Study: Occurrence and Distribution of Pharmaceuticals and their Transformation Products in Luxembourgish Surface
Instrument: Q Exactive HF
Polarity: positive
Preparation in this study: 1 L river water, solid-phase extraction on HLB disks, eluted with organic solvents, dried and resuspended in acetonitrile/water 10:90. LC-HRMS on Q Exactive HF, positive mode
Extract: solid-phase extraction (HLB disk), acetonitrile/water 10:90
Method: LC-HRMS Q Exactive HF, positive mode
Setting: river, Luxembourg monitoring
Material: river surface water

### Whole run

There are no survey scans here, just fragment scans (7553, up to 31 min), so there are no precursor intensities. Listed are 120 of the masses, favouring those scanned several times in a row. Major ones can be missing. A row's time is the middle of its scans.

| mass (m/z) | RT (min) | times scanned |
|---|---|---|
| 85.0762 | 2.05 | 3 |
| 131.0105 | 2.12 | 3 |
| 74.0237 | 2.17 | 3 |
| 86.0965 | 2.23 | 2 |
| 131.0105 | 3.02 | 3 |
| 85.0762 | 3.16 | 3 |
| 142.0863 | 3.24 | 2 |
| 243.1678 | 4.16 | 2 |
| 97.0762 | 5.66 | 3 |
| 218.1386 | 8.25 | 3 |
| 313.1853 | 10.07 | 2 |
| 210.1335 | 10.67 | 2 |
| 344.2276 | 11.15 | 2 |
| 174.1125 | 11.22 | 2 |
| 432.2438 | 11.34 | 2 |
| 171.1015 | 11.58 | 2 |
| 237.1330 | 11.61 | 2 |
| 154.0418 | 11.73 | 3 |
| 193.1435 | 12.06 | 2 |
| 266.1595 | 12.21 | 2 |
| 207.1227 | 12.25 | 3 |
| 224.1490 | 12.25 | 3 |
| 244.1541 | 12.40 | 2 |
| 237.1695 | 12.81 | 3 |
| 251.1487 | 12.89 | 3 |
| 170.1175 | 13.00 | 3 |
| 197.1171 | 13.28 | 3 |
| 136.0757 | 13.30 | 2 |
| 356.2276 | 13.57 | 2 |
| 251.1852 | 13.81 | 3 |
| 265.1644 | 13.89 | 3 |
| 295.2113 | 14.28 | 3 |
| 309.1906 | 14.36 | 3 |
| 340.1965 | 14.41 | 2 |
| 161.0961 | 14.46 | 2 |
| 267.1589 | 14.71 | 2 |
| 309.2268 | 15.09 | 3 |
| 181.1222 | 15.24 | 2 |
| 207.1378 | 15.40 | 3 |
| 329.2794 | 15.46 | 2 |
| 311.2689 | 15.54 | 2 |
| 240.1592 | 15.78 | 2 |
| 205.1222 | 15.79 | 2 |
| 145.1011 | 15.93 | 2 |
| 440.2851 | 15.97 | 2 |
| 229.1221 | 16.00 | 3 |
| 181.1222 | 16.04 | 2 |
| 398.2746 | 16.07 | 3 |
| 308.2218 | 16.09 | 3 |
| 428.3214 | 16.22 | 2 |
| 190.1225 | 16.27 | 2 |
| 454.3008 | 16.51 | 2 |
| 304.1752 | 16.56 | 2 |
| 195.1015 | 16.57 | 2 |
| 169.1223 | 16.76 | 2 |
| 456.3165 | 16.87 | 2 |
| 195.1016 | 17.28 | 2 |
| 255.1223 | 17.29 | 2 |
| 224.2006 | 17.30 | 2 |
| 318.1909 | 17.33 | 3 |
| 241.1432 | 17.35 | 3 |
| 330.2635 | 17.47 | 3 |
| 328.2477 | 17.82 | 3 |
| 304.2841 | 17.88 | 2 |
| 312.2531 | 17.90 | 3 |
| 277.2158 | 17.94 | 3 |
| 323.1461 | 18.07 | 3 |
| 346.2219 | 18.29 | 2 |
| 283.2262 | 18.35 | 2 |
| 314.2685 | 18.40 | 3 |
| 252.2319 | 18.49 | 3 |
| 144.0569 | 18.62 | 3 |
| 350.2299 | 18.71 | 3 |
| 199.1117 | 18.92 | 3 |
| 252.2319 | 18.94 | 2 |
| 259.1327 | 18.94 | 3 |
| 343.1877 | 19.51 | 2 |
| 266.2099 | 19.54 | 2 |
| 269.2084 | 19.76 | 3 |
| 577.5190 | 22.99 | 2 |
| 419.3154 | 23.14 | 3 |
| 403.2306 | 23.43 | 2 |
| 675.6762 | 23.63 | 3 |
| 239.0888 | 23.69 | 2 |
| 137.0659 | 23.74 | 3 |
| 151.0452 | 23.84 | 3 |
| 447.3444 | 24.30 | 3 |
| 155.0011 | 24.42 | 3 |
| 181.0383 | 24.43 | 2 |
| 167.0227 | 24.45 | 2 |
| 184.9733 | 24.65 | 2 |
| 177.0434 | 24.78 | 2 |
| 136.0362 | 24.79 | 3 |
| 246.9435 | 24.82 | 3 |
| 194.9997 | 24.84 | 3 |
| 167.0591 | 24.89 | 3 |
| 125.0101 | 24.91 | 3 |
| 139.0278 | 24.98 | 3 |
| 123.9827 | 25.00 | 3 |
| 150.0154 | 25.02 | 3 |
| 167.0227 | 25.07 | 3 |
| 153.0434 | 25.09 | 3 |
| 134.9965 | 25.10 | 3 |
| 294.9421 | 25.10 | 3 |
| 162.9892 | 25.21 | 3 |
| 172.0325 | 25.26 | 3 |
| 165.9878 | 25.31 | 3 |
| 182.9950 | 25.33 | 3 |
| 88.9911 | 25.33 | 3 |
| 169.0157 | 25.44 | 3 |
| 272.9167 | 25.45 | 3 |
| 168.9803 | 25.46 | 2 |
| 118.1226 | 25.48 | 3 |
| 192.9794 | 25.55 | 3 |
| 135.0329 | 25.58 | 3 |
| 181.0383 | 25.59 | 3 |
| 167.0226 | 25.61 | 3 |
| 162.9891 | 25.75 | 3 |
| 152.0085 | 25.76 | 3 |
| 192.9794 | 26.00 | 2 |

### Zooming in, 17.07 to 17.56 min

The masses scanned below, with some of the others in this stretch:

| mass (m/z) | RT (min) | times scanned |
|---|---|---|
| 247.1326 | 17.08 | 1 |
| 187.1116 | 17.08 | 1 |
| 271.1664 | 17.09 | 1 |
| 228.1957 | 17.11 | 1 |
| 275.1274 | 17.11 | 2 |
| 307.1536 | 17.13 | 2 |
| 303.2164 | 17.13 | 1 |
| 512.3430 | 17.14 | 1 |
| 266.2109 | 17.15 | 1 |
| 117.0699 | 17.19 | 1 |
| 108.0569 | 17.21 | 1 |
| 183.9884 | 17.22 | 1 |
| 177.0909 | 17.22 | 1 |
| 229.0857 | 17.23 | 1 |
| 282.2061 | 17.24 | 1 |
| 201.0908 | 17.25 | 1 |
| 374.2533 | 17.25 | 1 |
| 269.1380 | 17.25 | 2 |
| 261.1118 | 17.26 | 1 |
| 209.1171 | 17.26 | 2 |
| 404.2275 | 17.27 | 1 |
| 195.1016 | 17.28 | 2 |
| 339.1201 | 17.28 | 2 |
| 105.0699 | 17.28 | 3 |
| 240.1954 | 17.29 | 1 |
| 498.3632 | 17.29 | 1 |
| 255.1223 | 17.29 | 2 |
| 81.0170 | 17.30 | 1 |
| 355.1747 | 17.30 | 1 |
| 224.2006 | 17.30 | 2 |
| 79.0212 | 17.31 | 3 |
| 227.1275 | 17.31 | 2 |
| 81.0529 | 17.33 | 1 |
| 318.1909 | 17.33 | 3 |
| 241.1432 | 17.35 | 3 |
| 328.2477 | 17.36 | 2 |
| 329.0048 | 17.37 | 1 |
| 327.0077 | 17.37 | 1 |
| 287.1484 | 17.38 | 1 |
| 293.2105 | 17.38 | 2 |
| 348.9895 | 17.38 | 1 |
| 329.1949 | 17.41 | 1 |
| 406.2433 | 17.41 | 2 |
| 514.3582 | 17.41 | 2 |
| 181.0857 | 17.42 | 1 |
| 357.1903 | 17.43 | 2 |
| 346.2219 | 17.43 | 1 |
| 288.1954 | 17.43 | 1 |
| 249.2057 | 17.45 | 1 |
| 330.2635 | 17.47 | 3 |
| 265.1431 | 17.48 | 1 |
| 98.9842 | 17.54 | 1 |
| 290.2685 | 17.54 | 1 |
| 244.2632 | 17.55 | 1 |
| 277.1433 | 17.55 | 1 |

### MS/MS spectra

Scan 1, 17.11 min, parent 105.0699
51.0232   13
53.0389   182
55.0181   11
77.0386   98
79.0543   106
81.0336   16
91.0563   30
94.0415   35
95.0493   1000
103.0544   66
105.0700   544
Composition C8H9+; not identified further.

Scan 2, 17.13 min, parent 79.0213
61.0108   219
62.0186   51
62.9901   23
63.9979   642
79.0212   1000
C2H6OS, seen as [M+H]+; assigned to Dimethyl sulfoxide, C[S+](C)[O-]. Estimated probability 0.90.
Annotated peaks: m/z 79.0212 C2H7OS+ precursor; m/z 61.0108 C2H5S+ loss of H2O
Ranked candidates for C2H6OS [M+H]+: Dimethyl sulfoxide, C[S+](C)[O-], p=0.90; not listed, p=0.10

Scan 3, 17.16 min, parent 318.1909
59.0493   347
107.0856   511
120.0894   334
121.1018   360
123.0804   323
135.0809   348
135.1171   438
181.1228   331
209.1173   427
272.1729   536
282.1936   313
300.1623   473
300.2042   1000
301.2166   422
Best ion formula, uncertain: C15H28NO6+. This ion alone may not settle the call. Estimated probability 0.64.
Annotated peaks: m/z 209.1173 C12H17O3+; m/z 181.1228 C11H17O2+ loss of C4H11NO4; m/z 135.1171 C10H15+ loss of C5H13NO6; m/z 135.0809 C9H11O+; m/z 123.0804 C8H11O+ loss of C7H17NO5; m/z 121.1018 C9H13+ loss of C6H15NO6; m/z 107.0856 C8H11+; m/z 59.0493 C3H7O+

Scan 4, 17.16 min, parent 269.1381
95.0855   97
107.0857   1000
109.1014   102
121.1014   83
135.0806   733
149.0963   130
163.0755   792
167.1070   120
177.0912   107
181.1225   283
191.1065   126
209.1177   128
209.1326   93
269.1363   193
Best ion formula, uncertain: C14H21O5+. This scan alone may not settle the call. Estimated probability 0.69.
Annotated peaks: m/z 269.1363 C14H21O5+ precursor; m/z 209.1177 C12H17O3+ loss of C2H4O2; m/z 191.1065 C12H15O2+ loss of C2H6O3; m/z 181.1225 C11H17O2+ loss of C3H4O3; m/z 177.0912 C11H13O2+ loss of C3H8O3; m/z 167.1070 C10H15O2+ loss of C4H6O3; m/z 163.0755 C10H11O2+ loss of C4H10O3; m/z 149.0963 C10H13O+ loss of C4H8O4; m/z 135.0806 C9H11O+ loss of C5H10O4; m/z 121.1014 C9H13+ loss of C5H8O5; m/z 109.1014 C8H13+ loss of C6H8O5; m/z 107.0857 C8H11+ loss of C6H10O5; m/z 95.0855 C7H11+ loss of C7H10O5

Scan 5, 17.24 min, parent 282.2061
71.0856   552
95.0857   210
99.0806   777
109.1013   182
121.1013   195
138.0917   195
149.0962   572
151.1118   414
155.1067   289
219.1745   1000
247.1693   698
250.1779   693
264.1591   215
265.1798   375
Composition C16H28NO3+; not identified further. Estimated probability 0.95.
Annotated peaks: m/z 265.1798 C16H25O3+ loss of NH3; m/z 247.1693 C16H23O2+ loss of H2O + NH3; m/z 219.1745 C15H23O+ loss of CH5NO2; m/z 155.1067 C9H15O2+ loss of C7H13NO; m/z 151.1118 C10H15O+ loss of C6H13NO2; m/z 149.0962 C10H13O+ loss of C6H15NO2; m/z 121.1013 C9H13+ loss of C7H15NO3; m/z 109.1013 C8H13+ loss of C8H15NO3; m/z 99.0806 C6H11O+ loss of C10H17NO2; m/z 95.0857 C7H11+ loss of C9H17NO3; m/z 71.0856 C5H11+

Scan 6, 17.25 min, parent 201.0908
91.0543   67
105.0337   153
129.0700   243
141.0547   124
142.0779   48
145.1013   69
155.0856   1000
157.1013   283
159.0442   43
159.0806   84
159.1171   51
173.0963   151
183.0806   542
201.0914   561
Composition C13H13O2+; not identified further. Estimated probability 0.99.
Annotated peaks: m/z 201.0914 C13H13O2+ precursor; m/z 183.0806 C13H11O+ loss of H2O; m/z 173.0963 C12H13O+ loss of CO; m/z 159.0806 C11H11O+ loss of C2H2O; m/z 159.0442 C10H7O2+ loss of C3H6; m/z 157.1013 C12H13+ loss of CO2; m/z 155.0856 C12H11+ loss of CH2O2; m/z 145.1013 C11H13+ loss of C2O2; m/z 129.0700 C10H9+ loss of C3H4O2; m/z 105.0337 C7H5O+ loss of C6H8O; m/z 91.0543 C7H7+ loss of C6H6O2

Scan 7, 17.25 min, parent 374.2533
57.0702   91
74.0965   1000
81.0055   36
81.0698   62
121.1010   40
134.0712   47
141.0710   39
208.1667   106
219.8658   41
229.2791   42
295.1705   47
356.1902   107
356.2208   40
Ranked ion formulas (unconfirmed): C19H36NO6+ 0.51. Assuming C19H36NO6+: assigned ions: 121.1010 C9H13+, 81.0698 C6H9+, 74.0965 C4H12N+, 57.0702 C4H9+.

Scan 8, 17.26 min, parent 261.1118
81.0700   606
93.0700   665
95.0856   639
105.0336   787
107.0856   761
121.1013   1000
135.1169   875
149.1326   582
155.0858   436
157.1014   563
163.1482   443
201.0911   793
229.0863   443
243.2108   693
Composition C15H17O4+; not identified further. Estimated probability 0.99.
Annotated peaks: m/z 229.0863 C14H13O3+ loss of CH4O; m/z 201.0911 C13H13O2+ loss of C2H4O2; m/z 157.1014 C12H13+ loss of C3H4O4; m/z 155.0858 C12H11+ loss of C3H6O4; m/z 121.1013 C9H13+ loss of C6H4O4; m/z 107.0856 C8H11+ loss of C7H6O4; m/z 105.0336 C7H5O+ loss of C8H12O3; m/z 95.0856 C7H11+ loss of C8H6O4; m/z 93.0700 C7H9+ loss of C8H8O4; m/z 81.0700 C6H9+ loss of C9H8O4

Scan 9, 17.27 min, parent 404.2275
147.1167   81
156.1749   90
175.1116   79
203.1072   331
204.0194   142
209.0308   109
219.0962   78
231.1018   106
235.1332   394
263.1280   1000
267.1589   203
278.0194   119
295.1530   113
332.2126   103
Fragments with one fitting formula: 156.1749 C10H22N+, 147.1167 C11H15+.

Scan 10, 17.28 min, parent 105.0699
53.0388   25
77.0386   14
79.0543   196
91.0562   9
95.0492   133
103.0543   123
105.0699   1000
Composition C8H9+; not identified further.

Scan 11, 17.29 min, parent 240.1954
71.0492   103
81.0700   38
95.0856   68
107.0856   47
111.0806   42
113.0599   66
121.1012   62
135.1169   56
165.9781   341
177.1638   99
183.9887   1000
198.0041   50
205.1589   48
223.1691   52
Best ion formula, uncertain: C14H26NO2+. Some main peaks are unassigned, so the spectrum may be mixed.

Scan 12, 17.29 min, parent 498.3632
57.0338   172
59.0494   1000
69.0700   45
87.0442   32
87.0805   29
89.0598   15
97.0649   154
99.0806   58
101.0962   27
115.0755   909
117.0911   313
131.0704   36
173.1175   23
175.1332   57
Likely formula C24H48O9 ([M+NH4]+, ion C24H52NO9+). Estimated probability 0.88. Class: Organooxygen compounds.
Annotated peaks: m/z 175.1332 C9H19O3+; m/z 117.0911 C6H13O2+; m/z 115.0755 C6H11O2+; m/z 99.0806 C6H11O+; m/z 97.0649 C6H9O+; m/z 69.0700 C5H9+; m/z 59.0494 C3H7O+; m/z 57.0338 C3H5O+

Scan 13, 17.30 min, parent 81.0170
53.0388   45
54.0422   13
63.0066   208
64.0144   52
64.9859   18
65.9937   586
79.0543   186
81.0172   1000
Losses from the precursor: H2O to 63.0066.

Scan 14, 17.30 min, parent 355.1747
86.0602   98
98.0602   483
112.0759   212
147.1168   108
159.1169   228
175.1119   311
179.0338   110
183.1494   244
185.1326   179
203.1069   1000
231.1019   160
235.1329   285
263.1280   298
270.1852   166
Losses from the precursor: C6H12O6 to 175.1119. Fragments with one fitting formula: 159.1169 C12H15+, 147.1168 C11H15+, 112.0759 C6H10NO+, 98.0602 C5H8NO+, 86.0602 C4H8NO+.

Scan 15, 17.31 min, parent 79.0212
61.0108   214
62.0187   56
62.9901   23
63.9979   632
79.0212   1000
C2H6OS, seen as [M+H]+; assigned to Dimethyl sulfoxide, C[S+](C)[O-]. Estimated probability 0.90.
Annotated peaks: m/z 79.0212 C2H7OS+ precursor; m/z 61.0108 C2H5S+ loss of H2O
Ranked candidates for C2H6OS [M+H]+: Dimethyl sulfoxide, C[S+](C)[O-], p=0.90; not listed, p=0.10

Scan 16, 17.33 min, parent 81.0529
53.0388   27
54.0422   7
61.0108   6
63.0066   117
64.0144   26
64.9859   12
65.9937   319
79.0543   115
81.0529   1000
Best ion formula, uncertain: C5H6N+. What was isolated is the M+1 isotope of that ion.

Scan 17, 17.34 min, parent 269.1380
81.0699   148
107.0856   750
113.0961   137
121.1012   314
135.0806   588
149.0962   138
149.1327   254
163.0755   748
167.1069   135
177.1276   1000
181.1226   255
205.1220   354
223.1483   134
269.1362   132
Best ion formula, uncertain: C14H21O5+. Estimated probability 0.65.
Annotated peaks: m/z 269.1362 C14H21O5+ precursor; m/z 205.1220 C13H17O2+ loss of CH2O2 + H2O; m/z 181.1226 C11H17O2+ loss of C3H4O3; m/z 177.1276 C12H17O+ loss of C2H4O4; m/z 167.1069 C10H15O2+ loss of C4H6O3; m/z 163.0755 C10H11O2+ loss of C4H10O3; m/z 149.1327 C11H17+ loss of C3H4O5; m/z 149.0962 C10H13O+ loss of C4H8O4; m/z 135.0806 C9H11O+ loss of C5H10O4; m/z 121.1012 C9H13+ loss of C5H8O5; m/z 113.0961 C7H13O+ loss of C7H8O4; m/z 107.0856 C8H11+ loss of C6H10O5; m/z 81.0699 C6H9+ loss of C8H12O5

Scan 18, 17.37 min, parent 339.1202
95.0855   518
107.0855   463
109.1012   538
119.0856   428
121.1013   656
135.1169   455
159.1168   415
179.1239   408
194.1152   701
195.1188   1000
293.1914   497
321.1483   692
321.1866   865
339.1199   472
Fragments with one fitting formula: 159.1168 C12H15+, 135.1169 C10H15+, 121.1013 C9H13+, 119.0856 C9H11+, 109.1012 C8H13+, 107.0855 C8H11+, 95.0855 C7H11+.

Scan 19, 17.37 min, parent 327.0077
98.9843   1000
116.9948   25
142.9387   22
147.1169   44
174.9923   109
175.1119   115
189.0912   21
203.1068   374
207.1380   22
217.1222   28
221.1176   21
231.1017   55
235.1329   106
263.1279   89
Likely formula C9H18Cl3O4P ([M+H]+, ion C9H19Cl3O4P+). Estimated probability 0.73.

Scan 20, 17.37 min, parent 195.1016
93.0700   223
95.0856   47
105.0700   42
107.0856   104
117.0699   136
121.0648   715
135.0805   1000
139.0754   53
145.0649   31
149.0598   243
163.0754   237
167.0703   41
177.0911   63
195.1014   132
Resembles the [M+H-H2O]+ spectrum of Vanylglycol (COc1cc(C(O)CO)ccc1O, m/z 167.0703); the precursor differs by +C2H4. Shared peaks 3, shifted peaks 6. That gives C11H15O3+. The link is tentative.
Annotated peaks: m/z 195.1014 C11H15O3+ precursor; m/z 177.0911 C11H13O2+ loss of H2O; m/z 167.0703 C9H11O3+ loss of C2H4; m/z 163.0754 C10H11O2+ loss of CH4O; m/z 149.0598 C9H9O2+ loss of C2H6O; m/z 139.0754 C8H11O2+ loss of C3H4O; m/z 135.0805 C9H11O+ loss of C2H4O2; m/z 121.0648 C8H9O+ loss of C3H6O2; m/z 107.0856 C8H11+ loss of C3H4O3

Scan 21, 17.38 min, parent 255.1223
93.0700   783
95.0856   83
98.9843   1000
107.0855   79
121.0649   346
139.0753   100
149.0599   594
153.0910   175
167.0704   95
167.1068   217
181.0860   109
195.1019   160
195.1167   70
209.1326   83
Best ion formula, uncertain: C13H19O5+. This scan alone may not settle the call. Estimated probability 0.72.
Annotated peaks: m/z 195.1019 C11H15O3+ loss of C2H4O2; m/z 181.0860 C10H13O3+ loss of C3H6O2; m/z 167.1068 C10H15O2+ loss of C3H4O3; m/z 167.0704 C9H11O3+ loss of C4H8O2; m/z 153.0910 C9H13O2+ loss of C4H6O3; m/z 149.0599 C9H9O2+ loss of C4H10O3; m/z 139.0753 C8H11O2+ loss of C5H8O3; m/z 121.0649 C8H9O+ loss of C5H10O4; m/z 107.0855 C8H11+ loss of C5H8O5; m/z 95.0856 C7H11+ loss of C6H8O5; m/z 93.0700 C7H9+ loss of C6H10O5

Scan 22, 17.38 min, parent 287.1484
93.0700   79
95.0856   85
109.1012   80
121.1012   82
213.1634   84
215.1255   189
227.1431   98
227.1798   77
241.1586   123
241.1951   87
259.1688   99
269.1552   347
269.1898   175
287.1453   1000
Fragments with one fitting formula: 121.1012 C9H13+, 109.1012 C8H13+, 95.0856 C7H11+, 93.0700 C7H9+.

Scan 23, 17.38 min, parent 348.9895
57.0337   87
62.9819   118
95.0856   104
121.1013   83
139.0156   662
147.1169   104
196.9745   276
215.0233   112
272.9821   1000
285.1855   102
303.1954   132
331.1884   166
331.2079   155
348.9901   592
Elutes with scan 19, and the two masses fit one molecule, C9H18Cl3O4P, as [M+H]+ there and [M+Na]+ here. Likely Tris(1-chloro-2-propyl)phosphate, CC(CCl)OP(=O)(OC(C)CCl)OC(C)CCl or a close isomer (C9H18Cl3O4P, [M+Na]+).

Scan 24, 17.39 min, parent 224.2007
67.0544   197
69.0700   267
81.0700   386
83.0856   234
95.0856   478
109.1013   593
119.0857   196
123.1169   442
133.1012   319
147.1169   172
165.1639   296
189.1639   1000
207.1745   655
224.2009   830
Composition C14H26NO+; not identified further. Estimated probability 0.98.
Annotated peaks: m/z 224.2009 C14H26NO+ precursor; m/z 207.1745 C14H23O+ loss of NH3; m/z 189.1639 C14H21+ loss of H2O + NH3; m/z 165.1639 C12H21+ loss of C2H5NO; m/z 147.1169 C11H15+; m/z 123.1169 C9H15+ loss of C5H11NO; m/z 119.0857 C9H11+; m/z 109.1013 C8H13+ loss of C6H13NO; m/z 95.0856 C7H11+ loss of C7H15NO; m/z 83.0856 C6H11+ loss of C8H15NO; m/z 81.0700 C6H9+ loss of C8H17NO; m/z 69.0700 C5H9+ loss of C9H17NO; m/z 67.0544 C5H7+ loss of C9H19NO

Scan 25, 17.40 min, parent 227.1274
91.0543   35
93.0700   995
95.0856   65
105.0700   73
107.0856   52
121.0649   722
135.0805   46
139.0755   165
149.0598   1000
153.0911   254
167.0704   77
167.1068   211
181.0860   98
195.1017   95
Likely formula C12H18O4 ([M+H]+, ion C12H19O4+). Estimated probability 0.88.
Annotated peaks: m/z 195.1017 C11H15O3+ loss of CH4O; m/z 181.0860 C10H13O3+ loss of C2H6O; m/z 167.1068 C10H15O2+ loss of C2H4O2; m/z 167.0704 C9H11O3+ loss of C3H8O; m/z 153.0911 C9H13O2+ loss of C3H6O2; m/z 149.0598 C9H9O2+; m/z 139.0755 C8H11O2+ loss of C4H8O2; m/z 135.0805 C9H11O+ loss of C3H8O3; m/z 121.0649 C8H9O+ loss of C4H10O3; m/z 107.0856 C8H11+ loss of C4H8O4; m/z 105.0700 C8H9+ loss of C4H10O4; m/z 95.0856 C7H11+ loss of C5H8O4; m/z 93.0700 C7H9+ loss of C5H10O4

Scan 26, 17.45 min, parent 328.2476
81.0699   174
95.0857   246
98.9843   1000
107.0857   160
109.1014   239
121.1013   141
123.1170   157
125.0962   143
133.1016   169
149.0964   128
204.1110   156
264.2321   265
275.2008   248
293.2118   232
Best ion formula, uncertain: C18H34NO4+. Estimated probability 0.87.
Annotated peaks: m/z 293.2118 C18H29O3+ loss of H2O + NH3; m/z 275.2008 C18H27O2+ loss of 2 H2O + NH3; m/z 264.2321 C17H30NO+ loss of CH2O2 + H2O; m/z 149.0964 C10H13O+; m/z 133.1016 C10H13+; m/z 125.0962 C8H13O+; m/z 123.1170 C9H15+; m/z 121.1013 C9H13+; m/z 109.1014 C8H13+; m/z 107.0857 C8H11+; m/z 95.0857 C7H11+; m/z 81.0699 C6H9+

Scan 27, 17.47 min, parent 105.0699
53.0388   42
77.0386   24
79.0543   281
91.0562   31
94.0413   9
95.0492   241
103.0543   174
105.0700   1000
Composition C8H9+; not identified further.

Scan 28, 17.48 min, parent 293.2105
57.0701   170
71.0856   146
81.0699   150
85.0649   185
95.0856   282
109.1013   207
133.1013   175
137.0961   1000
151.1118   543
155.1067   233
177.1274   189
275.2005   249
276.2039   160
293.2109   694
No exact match. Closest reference: 8-hydroxy-8-(3-octyloxiran-2-yl)octanoic acid, CCCCCCCCC1OC1C(O)CCCCCCC(=O)O ([M+H-2H2O]+ 279.2319), shifted by +13.9793 (+O -H2). 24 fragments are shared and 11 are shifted. Ion formula C18H29O3+. The formula is firmer than the structure.
Annotated peaks: m/z 293.2109 C18H29O3+ precursor; m/z 275.2005 C18H27O2+ loss of H2O; m/z 177.1274 C12H17O+ loss of C6H12O2; m/z 155.1067 C9H15O2+ loss of C9H14O; m/z 151.1118 C10H15O+ loss of C8H14O2; m/z 137.0961 C9H13O+ loss of C9H16O2; m/z 133.1013 C10H13+ loss of C8H16O3; m/z 109.1013 C8H13+ loss of C10H16O3; m/z 95.0856 C7H11+ loss of C11H18O3; m/z 85.0649 C5H9O+; m/z 81.0699 C6H9+; m/z 71.0856 C5H11+; m/z 57.0701 C4H9+

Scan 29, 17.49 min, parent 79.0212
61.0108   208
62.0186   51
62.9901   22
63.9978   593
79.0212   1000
C2H6OS, seen as [M+H]+; assigned to Dimethyl sulfoxide, C[S+](C)[O-]. Estimated probability 0.90.
Annotated peaks: m/z 79.0212 C2H7OS+ precursor; m/z 61.0108 C2H5S+ loss of H2O
Ranked candidates for C2H6OS [M+H]+: Dimethyl sulfoxide, C[S+](C)[O-], p=0.90; not listed, p=0.10

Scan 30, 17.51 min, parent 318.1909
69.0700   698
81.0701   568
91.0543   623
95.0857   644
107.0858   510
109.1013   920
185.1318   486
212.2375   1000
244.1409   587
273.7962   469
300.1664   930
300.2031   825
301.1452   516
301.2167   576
Best ion formula, uncertain: C15H28NO6+. This ion alone may not settle the call.

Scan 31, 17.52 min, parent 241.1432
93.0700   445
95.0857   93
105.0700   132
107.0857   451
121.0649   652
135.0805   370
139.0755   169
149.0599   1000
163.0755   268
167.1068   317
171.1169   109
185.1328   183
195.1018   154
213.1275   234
Likely formula C13H20O4 ([M+H]+, ion C13H21O4+). Estimated probability 0.72.
Annotated peaks: m/z 195.1018 C11H15O3+ loss of C2H6O; m/z 167.1068 C10H15O2+ loss of C3H6O2; m/z 163.0755 C10H11O2+; m/z 139.0755 C8H11O2+ loss of C5H10O2; m/z 135.0805 C9H11O+ loss of C4H10O3; m/z 121.0649 C8H9O+ loss of C5H12O3; m/z 107.0857 C8H11+ loss of C5H10O4; m/z 105.0700 C8H9+ loss of C5H12O4; m/z 95.0857 C7H11+ loss of C6H10O4; m/z 93.0700 C7H9+ loss of C6H12O4

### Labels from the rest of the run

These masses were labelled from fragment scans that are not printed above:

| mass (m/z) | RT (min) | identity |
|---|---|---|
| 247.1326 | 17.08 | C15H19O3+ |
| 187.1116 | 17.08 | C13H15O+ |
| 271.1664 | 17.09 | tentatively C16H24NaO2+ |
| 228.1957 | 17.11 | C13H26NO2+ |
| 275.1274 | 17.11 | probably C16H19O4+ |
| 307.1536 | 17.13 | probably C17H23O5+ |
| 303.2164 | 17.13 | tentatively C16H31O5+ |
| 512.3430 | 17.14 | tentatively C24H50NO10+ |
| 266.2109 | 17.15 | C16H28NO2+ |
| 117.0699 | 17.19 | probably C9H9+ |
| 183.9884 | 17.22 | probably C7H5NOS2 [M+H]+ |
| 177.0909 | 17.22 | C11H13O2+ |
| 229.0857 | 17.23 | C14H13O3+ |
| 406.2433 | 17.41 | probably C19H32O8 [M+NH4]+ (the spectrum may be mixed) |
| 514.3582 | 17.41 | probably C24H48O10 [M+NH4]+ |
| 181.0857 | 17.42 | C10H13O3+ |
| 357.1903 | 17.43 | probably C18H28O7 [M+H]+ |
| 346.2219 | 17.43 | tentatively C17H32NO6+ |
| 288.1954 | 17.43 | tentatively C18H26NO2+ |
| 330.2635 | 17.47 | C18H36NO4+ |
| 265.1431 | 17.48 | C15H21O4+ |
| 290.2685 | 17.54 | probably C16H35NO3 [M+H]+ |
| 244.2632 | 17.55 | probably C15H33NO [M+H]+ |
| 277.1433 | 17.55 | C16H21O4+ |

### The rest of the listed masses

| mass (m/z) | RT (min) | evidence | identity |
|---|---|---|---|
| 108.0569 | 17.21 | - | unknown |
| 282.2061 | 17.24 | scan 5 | C16H28NO3+ |
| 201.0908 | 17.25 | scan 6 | C13H13O2+ |
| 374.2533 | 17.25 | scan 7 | unknown |
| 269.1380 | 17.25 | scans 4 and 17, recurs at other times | tentatively C14H21O5+ (perhaps background, or a peak's tail) |
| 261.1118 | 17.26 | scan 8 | C15H17O4+ |
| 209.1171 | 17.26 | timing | probably [M+H-H2O]+ of the molecule that gives 227.1275 (C12H18O4) |
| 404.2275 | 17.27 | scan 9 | unknown |
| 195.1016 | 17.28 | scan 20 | C11H15O3+ |
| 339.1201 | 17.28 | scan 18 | unknown |
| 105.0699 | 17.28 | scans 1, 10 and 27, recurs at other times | probably C8H9+ (perhaps background, or a peak's tail) |
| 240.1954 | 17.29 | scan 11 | tentatively C14H26NO2+ (the spectrum may be mixed) |
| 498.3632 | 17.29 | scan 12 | probably C24H48O9 [M+NH4]+ |
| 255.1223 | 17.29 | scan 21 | tentatively C13H19O5+ |
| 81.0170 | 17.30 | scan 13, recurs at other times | unknown (perhaps background, or a peak's tail) |
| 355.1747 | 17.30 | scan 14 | unknown |
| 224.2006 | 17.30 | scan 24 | C14H26NO+ |
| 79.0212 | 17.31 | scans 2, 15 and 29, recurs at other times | Dimethyl sulfoxide, C2H6OS [M+H]+, usually a lab contaminant (perhaps background, or a peak's tail) |
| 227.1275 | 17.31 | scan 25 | probably C12H18O4 [M+H]+ |
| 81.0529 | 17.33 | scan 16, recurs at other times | perhaps an isotope peak of C5H6N+ (perhaps background, or a peak's tail) |
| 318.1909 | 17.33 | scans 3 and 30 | tentatively C15H28NO6+ |
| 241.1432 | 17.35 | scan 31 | probably C13H20O4 [M+H]+ |
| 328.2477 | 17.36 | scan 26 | tentatively C18H34NO4+ |
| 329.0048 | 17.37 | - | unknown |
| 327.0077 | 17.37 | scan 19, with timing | probably [M+H]+ of the molecule that gives 348.9895 (likely Tris(1-chloro-2-propyl)phosphate or an isomer), usually a lab contaminant |
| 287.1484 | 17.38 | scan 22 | unknown |
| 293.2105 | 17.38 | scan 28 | C18H29O3+ |
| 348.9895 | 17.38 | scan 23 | likely Tris(1-chloro-2-propyl)phosphate or an isomer, C9H18Cl3O4P [M+Na]+, usually a lab contaminant |
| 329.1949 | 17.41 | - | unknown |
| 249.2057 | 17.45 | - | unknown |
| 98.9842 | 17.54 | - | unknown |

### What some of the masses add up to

- At 17.31 min, 2 masses probably come from one molecule, C12H18O4: 227.1275 [M+H]+ and 209.1171 [M+H-H2O]+.
- At 17.38 min, 2 masses probably come from one molecule, likely Tris(1-chloro-2-propyl)phosphate or an isomer (C9H18Cl3O4P), usually a lab contaminant: 348.9895 [M+Na]+ and 327.0077 [M+H]+.